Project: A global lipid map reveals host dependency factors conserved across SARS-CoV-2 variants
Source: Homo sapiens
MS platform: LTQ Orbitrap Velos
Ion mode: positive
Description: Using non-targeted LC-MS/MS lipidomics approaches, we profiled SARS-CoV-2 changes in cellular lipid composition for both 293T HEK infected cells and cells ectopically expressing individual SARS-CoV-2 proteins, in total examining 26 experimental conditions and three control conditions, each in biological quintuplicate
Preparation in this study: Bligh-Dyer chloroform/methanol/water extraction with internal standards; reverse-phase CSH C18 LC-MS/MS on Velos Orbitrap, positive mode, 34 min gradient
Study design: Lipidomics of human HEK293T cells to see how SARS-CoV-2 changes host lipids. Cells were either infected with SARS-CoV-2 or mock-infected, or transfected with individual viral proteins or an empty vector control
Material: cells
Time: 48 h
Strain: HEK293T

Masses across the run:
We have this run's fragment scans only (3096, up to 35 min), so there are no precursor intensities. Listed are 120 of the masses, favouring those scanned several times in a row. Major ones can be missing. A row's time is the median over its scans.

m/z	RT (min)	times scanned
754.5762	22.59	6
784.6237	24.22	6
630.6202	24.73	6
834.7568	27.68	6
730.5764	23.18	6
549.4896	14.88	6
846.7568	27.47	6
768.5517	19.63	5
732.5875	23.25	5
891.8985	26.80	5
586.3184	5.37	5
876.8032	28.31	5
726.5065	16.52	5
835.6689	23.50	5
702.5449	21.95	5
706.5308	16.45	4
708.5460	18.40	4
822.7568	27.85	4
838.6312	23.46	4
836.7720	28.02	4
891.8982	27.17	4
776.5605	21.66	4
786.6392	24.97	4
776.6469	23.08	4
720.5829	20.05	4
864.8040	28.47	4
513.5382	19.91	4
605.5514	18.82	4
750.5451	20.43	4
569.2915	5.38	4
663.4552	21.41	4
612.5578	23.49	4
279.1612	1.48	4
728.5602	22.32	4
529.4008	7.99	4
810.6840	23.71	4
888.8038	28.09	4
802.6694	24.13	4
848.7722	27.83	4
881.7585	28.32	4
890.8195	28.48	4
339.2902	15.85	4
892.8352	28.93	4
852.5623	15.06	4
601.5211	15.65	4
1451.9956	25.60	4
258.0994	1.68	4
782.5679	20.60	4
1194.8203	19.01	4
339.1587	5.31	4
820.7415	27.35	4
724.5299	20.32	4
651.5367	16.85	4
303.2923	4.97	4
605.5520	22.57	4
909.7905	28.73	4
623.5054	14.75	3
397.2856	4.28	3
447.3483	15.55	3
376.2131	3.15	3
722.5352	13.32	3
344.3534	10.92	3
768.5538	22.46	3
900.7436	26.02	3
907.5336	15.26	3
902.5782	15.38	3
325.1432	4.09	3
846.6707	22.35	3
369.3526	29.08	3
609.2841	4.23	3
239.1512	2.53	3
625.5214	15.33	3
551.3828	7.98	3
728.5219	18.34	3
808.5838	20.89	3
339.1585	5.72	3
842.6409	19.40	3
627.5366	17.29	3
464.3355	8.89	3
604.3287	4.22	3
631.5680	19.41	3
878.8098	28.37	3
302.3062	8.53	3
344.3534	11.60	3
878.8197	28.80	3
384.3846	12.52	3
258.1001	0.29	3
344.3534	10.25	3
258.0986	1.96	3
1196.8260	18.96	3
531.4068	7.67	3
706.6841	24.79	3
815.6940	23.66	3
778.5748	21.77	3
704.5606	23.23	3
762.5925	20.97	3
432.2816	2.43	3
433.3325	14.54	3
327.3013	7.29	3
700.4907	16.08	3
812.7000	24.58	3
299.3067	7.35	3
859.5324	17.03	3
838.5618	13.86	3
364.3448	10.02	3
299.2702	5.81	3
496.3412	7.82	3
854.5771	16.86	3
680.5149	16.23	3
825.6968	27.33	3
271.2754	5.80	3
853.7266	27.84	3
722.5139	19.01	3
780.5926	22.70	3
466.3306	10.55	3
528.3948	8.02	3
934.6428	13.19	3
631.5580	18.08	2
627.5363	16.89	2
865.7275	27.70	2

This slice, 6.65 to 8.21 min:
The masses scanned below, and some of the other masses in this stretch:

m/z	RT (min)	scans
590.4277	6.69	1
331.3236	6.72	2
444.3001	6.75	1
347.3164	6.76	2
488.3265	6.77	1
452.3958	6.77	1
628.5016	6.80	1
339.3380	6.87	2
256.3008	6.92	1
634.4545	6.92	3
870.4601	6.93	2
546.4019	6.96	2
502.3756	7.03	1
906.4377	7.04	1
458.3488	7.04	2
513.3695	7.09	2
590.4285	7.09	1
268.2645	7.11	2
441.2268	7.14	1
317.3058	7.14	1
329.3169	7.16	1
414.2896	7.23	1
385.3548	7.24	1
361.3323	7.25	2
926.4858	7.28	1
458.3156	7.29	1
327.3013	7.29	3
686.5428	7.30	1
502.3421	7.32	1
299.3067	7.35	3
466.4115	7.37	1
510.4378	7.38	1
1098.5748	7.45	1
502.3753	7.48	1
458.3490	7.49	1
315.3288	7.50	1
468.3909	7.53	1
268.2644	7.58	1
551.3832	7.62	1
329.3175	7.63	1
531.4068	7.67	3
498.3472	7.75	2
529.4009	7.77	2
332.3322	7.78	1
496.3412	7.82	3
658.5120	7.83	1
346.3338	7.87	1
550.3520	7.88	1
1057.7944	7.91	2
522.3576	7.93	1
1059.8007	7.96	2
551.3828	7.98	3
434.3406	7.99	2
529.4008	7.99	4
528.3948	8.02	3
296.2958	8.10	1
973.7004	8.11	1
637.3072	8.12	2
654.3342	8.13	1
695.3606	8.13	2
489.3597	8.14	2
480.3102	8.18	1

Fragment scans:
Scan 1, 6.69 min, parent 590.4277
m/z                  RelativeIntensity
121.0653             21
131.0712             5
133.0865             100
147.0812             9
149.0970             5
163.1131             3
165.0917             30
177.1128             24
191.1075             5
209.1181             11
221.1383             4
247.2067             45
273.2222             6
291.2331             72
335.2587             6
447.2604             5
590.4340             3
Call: [M+NH4]+ of C31H56O9; a weak lead is CCCCCCCCCc1ccc(OCCOCCOCCOCCOCCOCCOCCOCCO)cc1 or something close to it.
Chance of each structure for C31H56O9 [M+NH4]+:
CCCCCCCCCc1ccc(OCCOCCOCCOCCOCCOCCOCCOCCO)cc1 0.32
CCCCCCC(C)(C)c1ccc(OCCOCCOCCOCCOCCOCCOCCOCCO)cc1 0.06
CCC(C)CCC(CC)c1ccc(OCCOCCOCCOCCOCCOCCOCCOCCO)cc1 0.04
CCCCC(CCCC)c1ccc(OCCOCCOCCOCCOCCOCCOCCOCCO)cc1 0.04
CCCCCC(C)(CC)c1ccc(OCCOCCOCCOCCOCCOCCOCCOCCO)cc1 0.03
not listed 0.51
Fragment ions:
590.4340 C31H60NO9+ precursor
447.2604 C22H39O9+ (C9H21N lost)
291.2331 C19H31O2+
273.2222 C19H29O+
247.2067 C17H27O+
209.1181 C12H17O3+
191.1075 C12H15O2+
165.0917 C10H13O2+
149.0970 C10H13O+
147.0812 C10H11O+
131.0712 C6H11O3+
121.0653 C8H9O+

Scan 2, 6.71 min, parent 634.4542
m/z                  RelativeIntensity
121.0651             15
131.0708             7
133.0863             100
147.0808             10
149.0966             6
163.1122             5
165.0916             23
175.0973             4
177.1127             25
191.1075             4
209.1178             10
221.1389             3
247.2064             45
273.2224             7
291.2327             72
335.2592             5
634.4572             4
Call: [M+NH4]+ of C33H60O10; best candidate, uncertain: Nonoxynol-9, CCCCCCCCCc1ccc(OCCOCCOCCOCCOCCOCCOCCOCCOCCO)cc1. Class: Phenol ethers.
Chance of each structure for C33H60O10 [M+NH4]+:
Nonoxynol-9, CCCCCCCCCc1ccc(OCCOCCOCCOCCOCCOCCOCCOCCOCCO)cc1 0.52
CCC(C)CCC(CC)c1ccc(OCCOCCOCCOCCOCCOCCOCCOCCOCCO)cc1 0.07
CCC(C)CC(C)(CC)c1ccc(OCCOCCOCCOCCOCCOCCOCCOCCOCCO)cc1 0.06
CCCCCCC(C)(C)c1ccc(OCCOCCOCCOCCOCCOCCOCCOCCOCCO)cc1 0.05
not listed 0.30
Fragment ions:
634.4572 C33H64NO10+ precursor
335.2592 C21H35O3+
291.2327 C19H31O2+
273.2224 C19H29O+
247.2064 C17H27O+
209.1178 C12H17O3+
191.1075 C12H15O2+
177.1127 C8H17O4+
175.0973 C8H15O4+
165.0916 C10H13O2+
163.1122 C11H15O+
149.0966 C10H13O+
147.0808 C10H11O+
133.0863 C6H13O3+
131.0708 C6H11O3+
121.0651 C8H9O+

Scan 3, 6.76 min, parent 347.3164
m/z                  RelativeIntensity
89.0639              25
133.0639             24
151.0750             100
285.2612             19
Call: Ion formula C20H43O4+; adduct and structure open. This scan alone may not settle the call.

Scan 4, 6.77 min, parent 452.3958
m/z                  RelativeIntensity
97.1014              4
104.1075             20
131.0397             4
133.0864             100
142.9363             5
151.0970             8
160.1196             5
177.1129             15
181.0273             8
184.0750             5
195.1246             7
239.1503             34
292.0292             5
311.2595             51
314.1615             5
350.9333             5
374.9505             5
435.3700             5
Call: Ion formula C24H54NO6+; adduct and structure open. Class: Organooxygen compounds.
Fragment ions:
435.3700 C24H51O6+ (NH3 lost)
239.1503 C10H23O6+
151.0970 C6H15O4+
97.1014 C7H13+

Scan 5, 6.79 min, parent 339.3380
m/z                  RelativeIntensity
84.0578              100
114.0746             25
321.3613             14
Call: Ion formula C21H43N2O+; adduct and structure open. This scan alone may not settle the call.

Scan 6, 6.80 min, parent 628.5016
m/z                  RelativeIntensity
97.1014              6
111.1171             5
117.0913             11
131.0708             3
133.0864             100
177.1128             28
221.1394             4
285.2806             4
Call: [M+NH4]+ of C32H66O10; a weak lead is CCCCCCCCCCCCCCOCCOCCOCCOCCOCCOCCOCCOCCOCCO or something close to it. Class: Organooxygen compounds.
Chance of each structure for C32H66O10 [M+NH4]+:
CCCCCCCCCCCCCCOCCOCCOCCOCCOCCOCCOCCOCCOCCO 0.31
not listed 0.69
Fragment ions:
177.1128 C8H17O4+
133.0864 C6H13O3+
117.0913 C6H13O2+
111.1171 C8H15+
97.1014 C7H13+

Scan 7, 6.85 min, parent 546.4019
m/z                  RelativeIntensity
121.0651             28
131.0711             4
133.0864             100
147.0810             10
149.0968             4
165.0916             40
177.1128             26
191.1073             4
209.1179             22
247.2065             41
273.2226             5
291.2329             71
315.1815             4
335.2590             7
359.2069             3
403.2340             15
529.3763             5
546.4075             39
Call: [M+NH4]+ of C29H52O8; a weak lead is CCCCCCCCCc1ccc(OCCOCCOCCOCCOCCOCCOCCO)cc1 or something close to it.
Chance of each structure for C29H52O8 [M+NH4]+:
CCCCCCCCCc1ccc(OCCOCCOCCOCCOCCOCCOCCO)cc1 0.21
CCCCCCC(C)(C)c1ccc(OCCOCCOCCOCCOCCOCCOCCO)cc1 0.17
not listed 0.62
Fragment ions:
546.4075 C29H56NO8+ precursor
529.3763 C29H53O8+ (NH3 lost)
403.2340 C20H35O8+ (C9H21N lost)
315.1815 C16H27O6+
291.2329 C19H31O2+
273.2226 C19H29O+
247.2065 C17H27O+
209.1179 C12H17O3+
165.0916 C10H13O2+
149.0968 C10H13O+
147.0810 C10H11O+
121.0651 C8H9O+

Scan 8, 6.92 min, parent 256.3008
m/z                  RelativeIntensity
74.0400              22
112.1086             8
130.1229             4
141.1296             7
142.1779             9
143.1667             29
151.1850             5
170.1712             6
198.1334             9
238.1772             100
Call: Best ion formula, uncertain: C17H38N+. This scan alone may not settle the call. Much of the strong signal is not assigned to this ion.

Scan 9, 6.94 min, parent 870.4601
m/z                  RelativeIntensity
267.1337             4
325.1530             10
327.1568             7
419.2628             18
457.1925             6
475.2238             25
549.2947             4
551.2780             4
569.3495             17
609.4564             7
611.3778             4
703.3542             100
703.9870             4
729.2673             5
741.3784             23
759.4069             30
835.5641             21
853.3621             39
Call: Best ion formula, uncertain: C54H64NO9+. This scan alone may not settle the call.
Fragment ions:
759.4069 C52H55O5+
741.3784 C48H53O7+ (C6H11NO2 lost)
703.3542 C44H49NO7+•
569.3495 C34H49O7+
419.2628 C31H33N+•
325.1530 C16H23NO6+•

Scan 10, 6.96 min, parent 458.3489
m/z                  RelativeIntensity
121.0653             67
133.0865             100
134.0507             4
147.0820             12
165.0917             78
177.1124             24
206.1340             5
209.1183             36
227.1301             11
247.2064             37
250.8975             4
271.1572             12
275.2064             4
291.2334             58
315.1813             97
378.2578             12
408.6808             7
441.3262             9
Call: Likely formula C25H44O6 ([M+NH4]+, ion C25H48NO6+). Class: Benzene and substituted derivatives.
Chance of each structure for C25H44O6 [M+NH4]+:
CCCCCCC(C)(C)c1ccc(OCCOCCOCCOCCOCCO)cc1 0.43
CCCCCCCCCc1ccc(OCCOCCOCCOCCOCCO)cc1 0.11
CCCCCC(C)(CC)c1ccc(OCCOCCOCCOCCOCCO)cc1 0.04
CCC(C)CCC(CC)c1ccc(OCCOCCOCCOCCOCCO)cc1 0.04
not listed 0.38
Fragment ions:
315.1813 C16H27O6+ (C9H21N lost)
247.2064 C17H27O+
209.1183 C12H17O3+
165.0917 C10H13O2+
121.0653 C8H9O+

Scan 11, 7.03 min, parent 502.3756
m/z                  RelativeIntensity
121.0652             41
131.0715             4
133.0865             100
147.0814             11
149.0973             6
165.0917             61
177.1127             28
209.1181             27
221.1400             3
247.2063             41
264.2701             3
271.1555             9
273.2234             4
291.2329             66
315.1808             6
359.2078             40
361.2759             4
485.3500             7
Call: [M+NH4]+ of C27H48O7; a weak lead is CCCCCCCCCc1ccc(OCCOCCOCCOCCOCCOCCO)cc1 or something close to it. Class: Benzene and substituted derivatives.
Chance of each structure for C27H48O7 [M+NH4]+:
CCCCCCCCCc1ccc(OCCOCCOCCOCCOCCOCCO)cc1 0.37
CCCCCCC(C)(C)c1ccc(OCCOCCOCCOCCOCCOCCO)cc1 0.29
CCC(C)CCC(CC)c1ccc(OCCOCCOCCOCCOCCOCCO)cc1 0.04
not listed 0.30
Fragment ions:
485.3500 C27H49O7+ (NH3 lost)
359.2078 C18H31O7+ (C9H21N lost)
315.1808 C16H27O6+ (C11H25NO lost)
271.1555 C14H23O5+
247.2063 C17H27O+
209.1181 C12H17O3+
165.0917 C10H13O2+
149.0973 C10H13O+
147.0814 C10H11O+
121.0652 C8H9O+

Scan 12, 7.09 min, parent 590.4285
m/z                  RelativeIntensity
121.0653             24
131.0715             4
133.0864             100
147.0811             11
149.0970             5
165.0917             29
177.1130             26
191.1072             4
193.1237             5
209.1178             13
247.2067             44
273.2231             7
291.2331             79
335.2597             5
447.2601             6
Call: [M+NH4]+ of C31H56O9; a weak lead is CCCCCCCCCc1ccc(OCCOCCOCCOCCOCCOCCOCCOCCO)cc1 or something close to it.
Chance of each structure for C31H56O9 [M+NH4]+:
CCCCCCCCCc1ccc(OCCOCCOCCOCCOCCOCCOCCOCCO)cc1 0.29
CCC(C)CCC(CC)c1ccc(OCCOCCOCCOCCOCCOCCOCCOCCO)cc1 0.04
CCCCCCC(C)(C)c1ccc(OCCOCCOCCOCCOCCOCCOCCOCCO)cc1 0.04
CCCCC(CCCC)c1ccc(OCCOCCOCCOCCOCCOCCOCCOCCO)cc1 0.03
not listed 0.60
Fragment ions:
447.2601 C22H39O9+ (C9H21N lost)
291.2331 C19H31O2+
273.2231 C19H29O+
247.2067 C17H27O+
209.1178 C12H17O3+
193.1237 C12H17O2+
165.0917 C10H13O2+
149.0970 C10H13O+
147.0811 C10H11O+
131.0715 C6H11O3+
121.0653 C8H9O+

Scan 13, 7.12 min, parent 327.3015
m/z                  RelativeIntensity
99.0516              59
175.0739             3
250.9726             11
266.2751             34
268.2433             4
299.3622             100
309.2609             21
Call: Best ion formula, uncertain: C19H39N2O2+. This scan alone may not settle the call. Much of the strong signal is not assigned to this ion.

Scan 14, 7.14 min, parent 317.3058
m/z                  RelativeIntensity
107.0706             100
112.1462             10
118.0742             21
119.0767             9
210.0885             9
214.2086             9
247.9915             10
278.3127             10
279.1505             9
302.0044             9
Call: Best ion formula, uncertain: C19H41O3+. This scan alone may not settle the call.
Fragment ions:
107.0706 C4H11O3+

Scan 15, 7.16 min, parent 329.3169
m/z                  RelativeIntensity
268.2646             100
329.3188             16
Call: Ion formula C19H41N2O2+; adduct and structure open.
Fragment ions:
329.3188 C19H41N2O2+ precursor
268.2646 C17H34NO+ (C2H7NO lost)

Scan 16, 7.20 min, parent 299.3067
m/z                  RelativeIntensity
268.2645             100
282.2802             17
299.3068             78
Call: Likely formula C18H38N2O ([M+H]+, ion C18H39N2O+).
Chance of each structure for C18H38N2O [M+H]+:
N-[3-(methylamino)propyl]tetradecanamide, CCCCCCCCCCCCCC(=O)NCCCNC 0.44
not listed 0.56
Fragment ions:
299.3068 C18H39N2O+ precursor
282.2802 C18H36NO+ (NH3 lost)
268.2645 C17H34NO+ (CH5N lost)

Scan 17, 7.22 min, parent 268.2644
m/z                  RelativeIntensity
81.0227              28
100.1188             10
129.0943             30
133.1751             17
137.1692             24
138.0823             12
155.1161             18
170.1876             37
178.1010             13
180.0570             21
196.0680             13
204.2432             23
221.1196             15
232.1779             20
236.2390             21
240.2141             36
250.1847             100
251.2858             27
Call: Best ion formula, uncertain: C17H34NO+. This scan alone may not settle the call. Much of the strong signal is not assigned to this ion.

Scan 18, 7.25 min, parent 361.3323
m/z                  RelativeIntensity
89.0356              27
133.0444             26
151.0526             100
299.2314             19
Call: Ion formula C21H45O4+; adduct and structure open. This scan alone may not settle the call. Much of the strong signal is not assigned to this ion.

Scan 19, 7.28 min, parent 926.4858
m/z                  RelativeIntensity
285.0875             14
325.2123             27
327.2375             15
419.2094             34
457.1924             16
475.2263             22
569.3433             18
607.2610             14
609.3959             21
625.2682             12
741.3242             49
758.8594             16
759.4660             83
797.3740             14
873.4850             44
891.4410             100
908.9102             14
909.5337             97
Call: Ion formula C57H68NO10+; adduct and structure open. This scan alone may not settle the call.

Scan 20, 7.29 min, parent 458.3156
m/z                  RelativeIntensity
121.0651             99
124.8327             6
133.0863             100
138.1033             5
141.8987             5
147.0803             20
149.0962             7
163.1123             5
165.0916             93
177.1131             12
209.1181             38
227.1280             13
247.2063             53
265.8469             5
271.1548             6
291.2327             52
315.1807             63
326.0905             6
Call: Small ions: 165.0916 C10H13O2+, 163.1123 C11H15O+, 149.0962 C10H13O+, 138.1033 C7H12N3+, 133.0863 C6H13O3+, 121.0651 C8H9O+. Possible markers: 133.0863 (polyethylene glycol unit). No formula scored well. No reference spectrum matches.

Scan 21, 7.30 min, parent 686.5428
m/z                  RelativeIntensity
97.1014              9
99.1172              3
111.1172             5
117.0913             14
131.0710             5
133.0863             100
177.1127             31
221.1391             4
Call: [M+NH4]+ of C35H72O11; a weak lead is CCCCCCCCCCCCCCCOCCOCCOCCOCCOCCOCCOCCOCCOCCOCCO or something close to it. Class: Organooxygen compounds.
Chance of each structure for C35H72O11 [M+NH4]+:
CCCCCCCCCCCCCCCOCCOCCOCCOCCOCCOCCOCCOCCOCCOCCO 0.32
not listed 0.68
Fragment ions:
221.1391 C10H21O5+
177.1127 C8H17O4+
133.0863 C6H13O3+
131.0710 C6H11O3+
117.0913 C6H13O2+
111.1172 C8H15+
97.1014 C7H13+

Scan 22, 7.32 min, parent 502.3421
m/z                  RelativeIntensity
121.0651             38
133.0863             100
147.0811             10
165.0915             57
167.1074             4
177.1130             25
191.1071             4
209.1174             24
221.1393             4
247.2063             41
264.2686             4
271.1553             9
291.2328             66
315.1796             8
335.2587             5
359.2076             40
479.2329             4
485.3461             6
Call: Best ion formula, uncertain: C23H52NO8S+. The call may need more than this one scan.
Chance of each structure for C23H48O8S [M+NH4]+:
CCCCCCCCCCCCCCCOCCOCCOCCOCCOS(=O)(=O)O 0.33
not listed 0.67
Fragment ions:
335.2587 C21H35O3+
271.1553 C14H23O5+
247.2063 C17H27O+
209.1174 C12H17O3+
191.1071 C12H15O2+
177.1130 C8H17O4+
165.0915 C10H13O2+
147.0811 C10H11O+
133.0863 C6H13O3+
121.0651 C8H9O+

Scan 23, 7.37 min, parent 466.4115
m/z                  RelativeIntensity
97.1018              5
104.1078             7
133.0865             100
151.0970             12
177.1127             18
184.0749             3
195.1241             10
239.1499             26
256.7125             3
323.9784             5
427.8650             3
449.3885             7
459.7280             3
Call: [M+NH4]+ of C25H52O6; a weak lead is CCCCCCCCCCCCCCCOCCOCCOCCOCCOCCO or something close to it. Class: Organooxygen compounds.
Fragment ions:
239.1499 C10H23O6+
195.1241 C8H19O5+
151.0970 C6H15O4+
97.1018 C7H13+

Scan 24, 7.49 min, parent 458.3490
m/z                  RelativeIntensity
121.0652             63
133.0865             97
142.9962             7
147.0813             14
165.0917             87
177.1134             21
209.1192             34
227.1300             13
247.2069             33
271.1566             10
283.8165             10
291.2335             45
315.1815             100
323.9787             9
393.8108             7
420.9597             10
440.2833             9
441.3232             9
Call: Likely formula C25H44O6 ([M+NH4]+, ion C25H48NO6+). Class: Benzene and substituted derivatives.
Chance of each structure for C25H44O6 [M+NH4]+:
CCCCCCC(C)(C)c1ccc(OCCOCCOCCOCCOCCO)cc1 0.43
CCCCCCCCCc1ccc(OCCOCCOCCOCCOCCO)cc1 0.11
CCCCCC(C)(CC)c1ccc(OCCOCCOCCOCCOCCO)cc1 0.04
CCC(C)CCC(CC)c1ccc(OCCOCCOCCOCCOCCO)cc1 0.04
not listed 0.38
Fragment ions:
441.3232 C25H45O6+ (NH3 lost)
315.1815 C16H27O6+ (C9H21N lost)
247.2069 C17H27O+
165.0917 C10H13O2+
147.0813 C10H11O+
121.0652 C8H9O+

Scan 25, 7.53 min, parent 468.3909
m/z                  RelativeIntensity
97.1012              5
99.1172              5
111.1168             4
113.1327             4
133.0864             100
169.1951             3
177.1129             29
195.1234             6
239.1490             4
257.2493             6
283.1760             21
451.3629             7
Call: Likely formula C24H50O7 ([M+NH4]+, ion C24H54NO7+). Class: Organooxygen compounds.
Chance of each structure for C24H50O7 [M+NH4]+:
Hexaethylene glycol monododecyl ether, CCCCCCCCCCCCOCCOCCOCCOCCOCCOCCO 0.55
not listed 0.45
Fragment ions:
451.3629 C24H51O7+ (NH3 lost)
283.1760 C12H27O7+ (C12H27N lost)
257.2493 C16H33O2+
239.1490 C10H23O6+
195.1234 C8H19O5+
113.1327 C8H17+
111.1168 C8H15+
99.1172 C7H15+
97.1012 C7H13+

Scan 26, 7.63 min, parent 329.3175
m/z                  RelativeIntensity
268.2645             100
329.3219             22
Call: Ion formula C19H41N2O2+; adduct and structure open.
Chance of each structure for C19H40N2O2 [M+H]+:
N,N-dimethyl-3-(tetradecanoylamino)propan-1-amine oxide, CCCCCCCCCCCCCC(=O)NCCC[N+](C)(C)[O-] 0.28
not listed 0.72
Fragment ions:
268.2645 C17H34NO+ (C2H7NO lost)

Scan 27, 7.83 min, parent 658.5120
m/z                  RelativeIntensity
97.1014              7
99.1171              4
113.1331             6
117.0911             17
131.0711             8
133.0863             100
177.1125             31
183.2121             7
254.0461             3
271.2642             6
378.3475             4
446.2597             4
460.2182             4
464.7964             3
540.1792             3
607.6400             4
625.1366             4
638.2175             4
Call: Likely formula C33H68O11 ([M+NH4]+, ion C33H72NO11+). Class: Organooxygen compounds.
Chance of each structure for C33H68O11 [M+NH4]+:
CC(C)CCCCCCCCCCOCCOCCOCCOCCOCCOCCOCCOCCOCCOCCO 0.24
C13-Alcohol-10-ethoxylate, CCCCCCCCCCCCCOCCOCCOCCOCCOCCOCCOCCOCCOCCOCCO 0.20
not listed 0.56
Fragment ions:
446.2597 C18H40NO11+
271.2642 C17H35O2+
183.2121 C13H27+
177.1125 C8H17O4+
133.0863 C6H13O3+
131.0711 C6H11O3+
117.0911 C6H13O2+
113.1331 C8H17+
97.1014 C7H13+

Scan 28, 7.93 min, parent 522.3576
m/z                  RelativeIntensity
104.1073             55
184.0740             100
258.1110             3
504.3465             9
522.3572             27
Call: Lipid: LPC 18:1 (C26H52NO7P, [M+H]+).
Fragment ions:
522.3572 C26H53NO7P+ precursor
504.3465 C26H51NO6P+ (H2O lost)
184.0740 C5H15NO4P+
104.1073 C5H14NO+

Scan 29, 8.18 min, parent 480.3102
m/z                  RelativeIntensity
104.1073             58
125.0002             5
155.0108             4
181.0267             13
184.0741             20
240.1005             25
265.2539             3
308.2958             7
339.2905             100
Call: Ion formula C23H47NO7P+; adduct and structure open. Class: Glycerophospholipids.
Fragment ions:
339.2905 C21H39O3+ (C2H8NO4P lost)
308.2958 C20H38NO+ (C3H9O6P lost)
240.1005 C8H19NO5P+
184.0741 C5H15NO4P+
181.0267 C5H10O5P+
155.0108 C3H8O5P+
125.0002 C2H6O4P+
104.1073 C5H14NO+

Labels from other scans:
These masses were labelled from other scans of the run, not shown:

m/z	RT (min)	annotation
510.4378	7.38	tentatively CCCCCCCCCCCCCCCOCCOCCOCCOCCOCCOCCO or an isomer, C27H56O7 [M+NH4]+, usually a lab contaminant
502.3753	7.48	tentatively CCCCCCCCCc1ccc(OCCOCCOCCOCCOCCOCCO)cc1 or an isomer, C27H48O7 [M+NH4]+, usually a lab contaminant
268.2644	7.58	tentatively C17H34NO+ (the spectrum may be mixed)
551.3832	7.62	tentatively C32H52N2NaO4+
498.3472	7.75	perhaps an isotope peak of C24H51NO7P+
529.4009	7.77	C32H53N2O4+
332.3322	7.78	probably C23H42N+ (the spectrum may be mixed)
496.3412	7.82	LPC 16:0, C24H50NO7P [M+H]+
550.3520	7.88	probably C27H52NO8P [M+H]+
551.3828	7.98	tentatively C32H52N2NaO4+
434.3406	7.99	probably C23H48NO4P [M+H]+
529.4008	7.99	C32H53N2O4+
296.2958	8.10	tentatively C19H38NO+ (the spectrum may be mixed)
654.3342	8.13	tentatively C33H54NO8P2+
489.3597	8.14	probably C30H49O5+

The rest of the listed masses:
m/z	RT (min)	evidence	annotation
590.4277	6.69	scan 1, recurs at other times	tentatively CCCCCCCCCc1ccc(OCCOCCOCCOCCOCCOCCOCCOCCO)cc1 or an isomer, C31H56O9 [M+NH4]+, usually a lab contaminant (perhaps background, or a peak's tail)
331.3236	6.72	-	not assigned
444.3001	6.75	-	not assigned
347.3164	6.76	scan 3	probably C20H43O4+
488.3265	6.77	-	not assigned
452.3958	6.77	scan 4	C24H54NO6+
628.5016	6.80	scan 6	tentatively CCCCCCCCCCCCCCOCCOCCOCCOCCOCCOCCOCCOCCOCCO or an isomer, C32H66O10 [M+NH4]+, usually a lab contaminant
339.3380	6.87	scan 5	probably C21H43N2O+
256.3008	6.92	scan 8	tentatively C17H38N+ (the spectrum may be mixed)
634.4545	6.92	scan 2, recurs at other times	tentatively Nonoxynol-9, C33H60O10 [M+NH4]+, usually a lab contaminant (perhaps background, or a peak's tail)
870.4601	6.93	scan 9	tentatively C54H64NO9+
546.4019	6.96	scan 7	tentatively CCCCCCCCCc1ccc(OCCOCCOCCOCCOCCOCCOCCO)cc1 or an isomer, C29H52O8 [M+NH4]+, usually a lab contaminant
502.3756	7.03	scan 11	tentatively CCCCCCCCCc1ccc(OCCOCCOCCOCCOCCOCCO)cc1 or an isomer, C27H48O7 [M+NH4]+, usually a lab contaminant
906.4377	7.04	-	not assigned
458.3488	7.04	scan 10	probably C25H44O6 [M+NH4]+
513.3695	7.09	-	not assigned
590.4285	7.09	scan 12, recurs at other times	tentatively CCCCCCCCCc1ccc(OCCOCCOCCOCCOCCOCCOCCOCCO)cc1 or an isomer, C31H56O9 [M+NH4]+, usually a lab contaminant (perhaps background, or a peak's tail)
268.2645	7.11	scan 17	tentatively C17H34NO+ (the spectrum may be mixed)
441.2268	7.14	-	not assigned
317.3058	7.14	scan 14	tentatively C19H41O3+
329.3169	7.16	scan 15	C19H41N2O2+
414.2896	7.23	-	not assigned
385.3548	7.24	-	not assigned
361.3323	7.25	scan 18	probably C21H45O4+ (the spectrum may be mixed)
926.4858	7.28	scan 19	probably C57H68NO10+
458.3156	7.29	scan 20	not assigned
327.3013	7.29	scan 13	tentatively C19H39N2O2+ (the spectrum may be mixed)
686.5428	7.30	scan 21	tentatively CCCCCCCCCCCCCCCOCCOCCOCCOCCOCCOCCOCCOCCOCCOCCO or an isomer, C35H72O11 [M+NH4]+, usually a lab contaminant
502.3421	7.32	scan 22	tentatively C23H52NO8S+
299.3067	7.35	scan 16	probably C18H38N2O [M+H]+
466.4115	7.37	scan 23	tentatively CCCCCCCCCCCCCCCOCCOCCOCCOCCOCCO or an isomer, C25H52O6 [M+NH4]+, usually a lab contaminant
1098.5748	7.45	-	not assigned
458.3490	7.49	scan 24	probably C25H44O6 [M+NH4]+
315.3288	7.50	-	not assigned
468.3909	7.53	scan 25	probably C24H50O7 [M+NH4]+
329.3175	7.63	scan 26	C19H41N2O2+
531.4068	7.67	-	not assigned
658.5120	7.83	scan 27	probably C33H68O11 [M+NH4]+
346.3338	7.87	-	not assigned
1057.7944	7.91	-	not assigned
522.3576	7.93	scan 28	LPC 18:1, C26H52NO7P [M+H]+
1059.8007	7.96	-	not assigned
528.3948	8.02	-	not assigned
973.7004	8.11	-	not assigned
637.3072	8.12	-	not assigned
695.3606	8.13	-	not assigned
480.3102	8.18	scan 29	C23H47NO7P+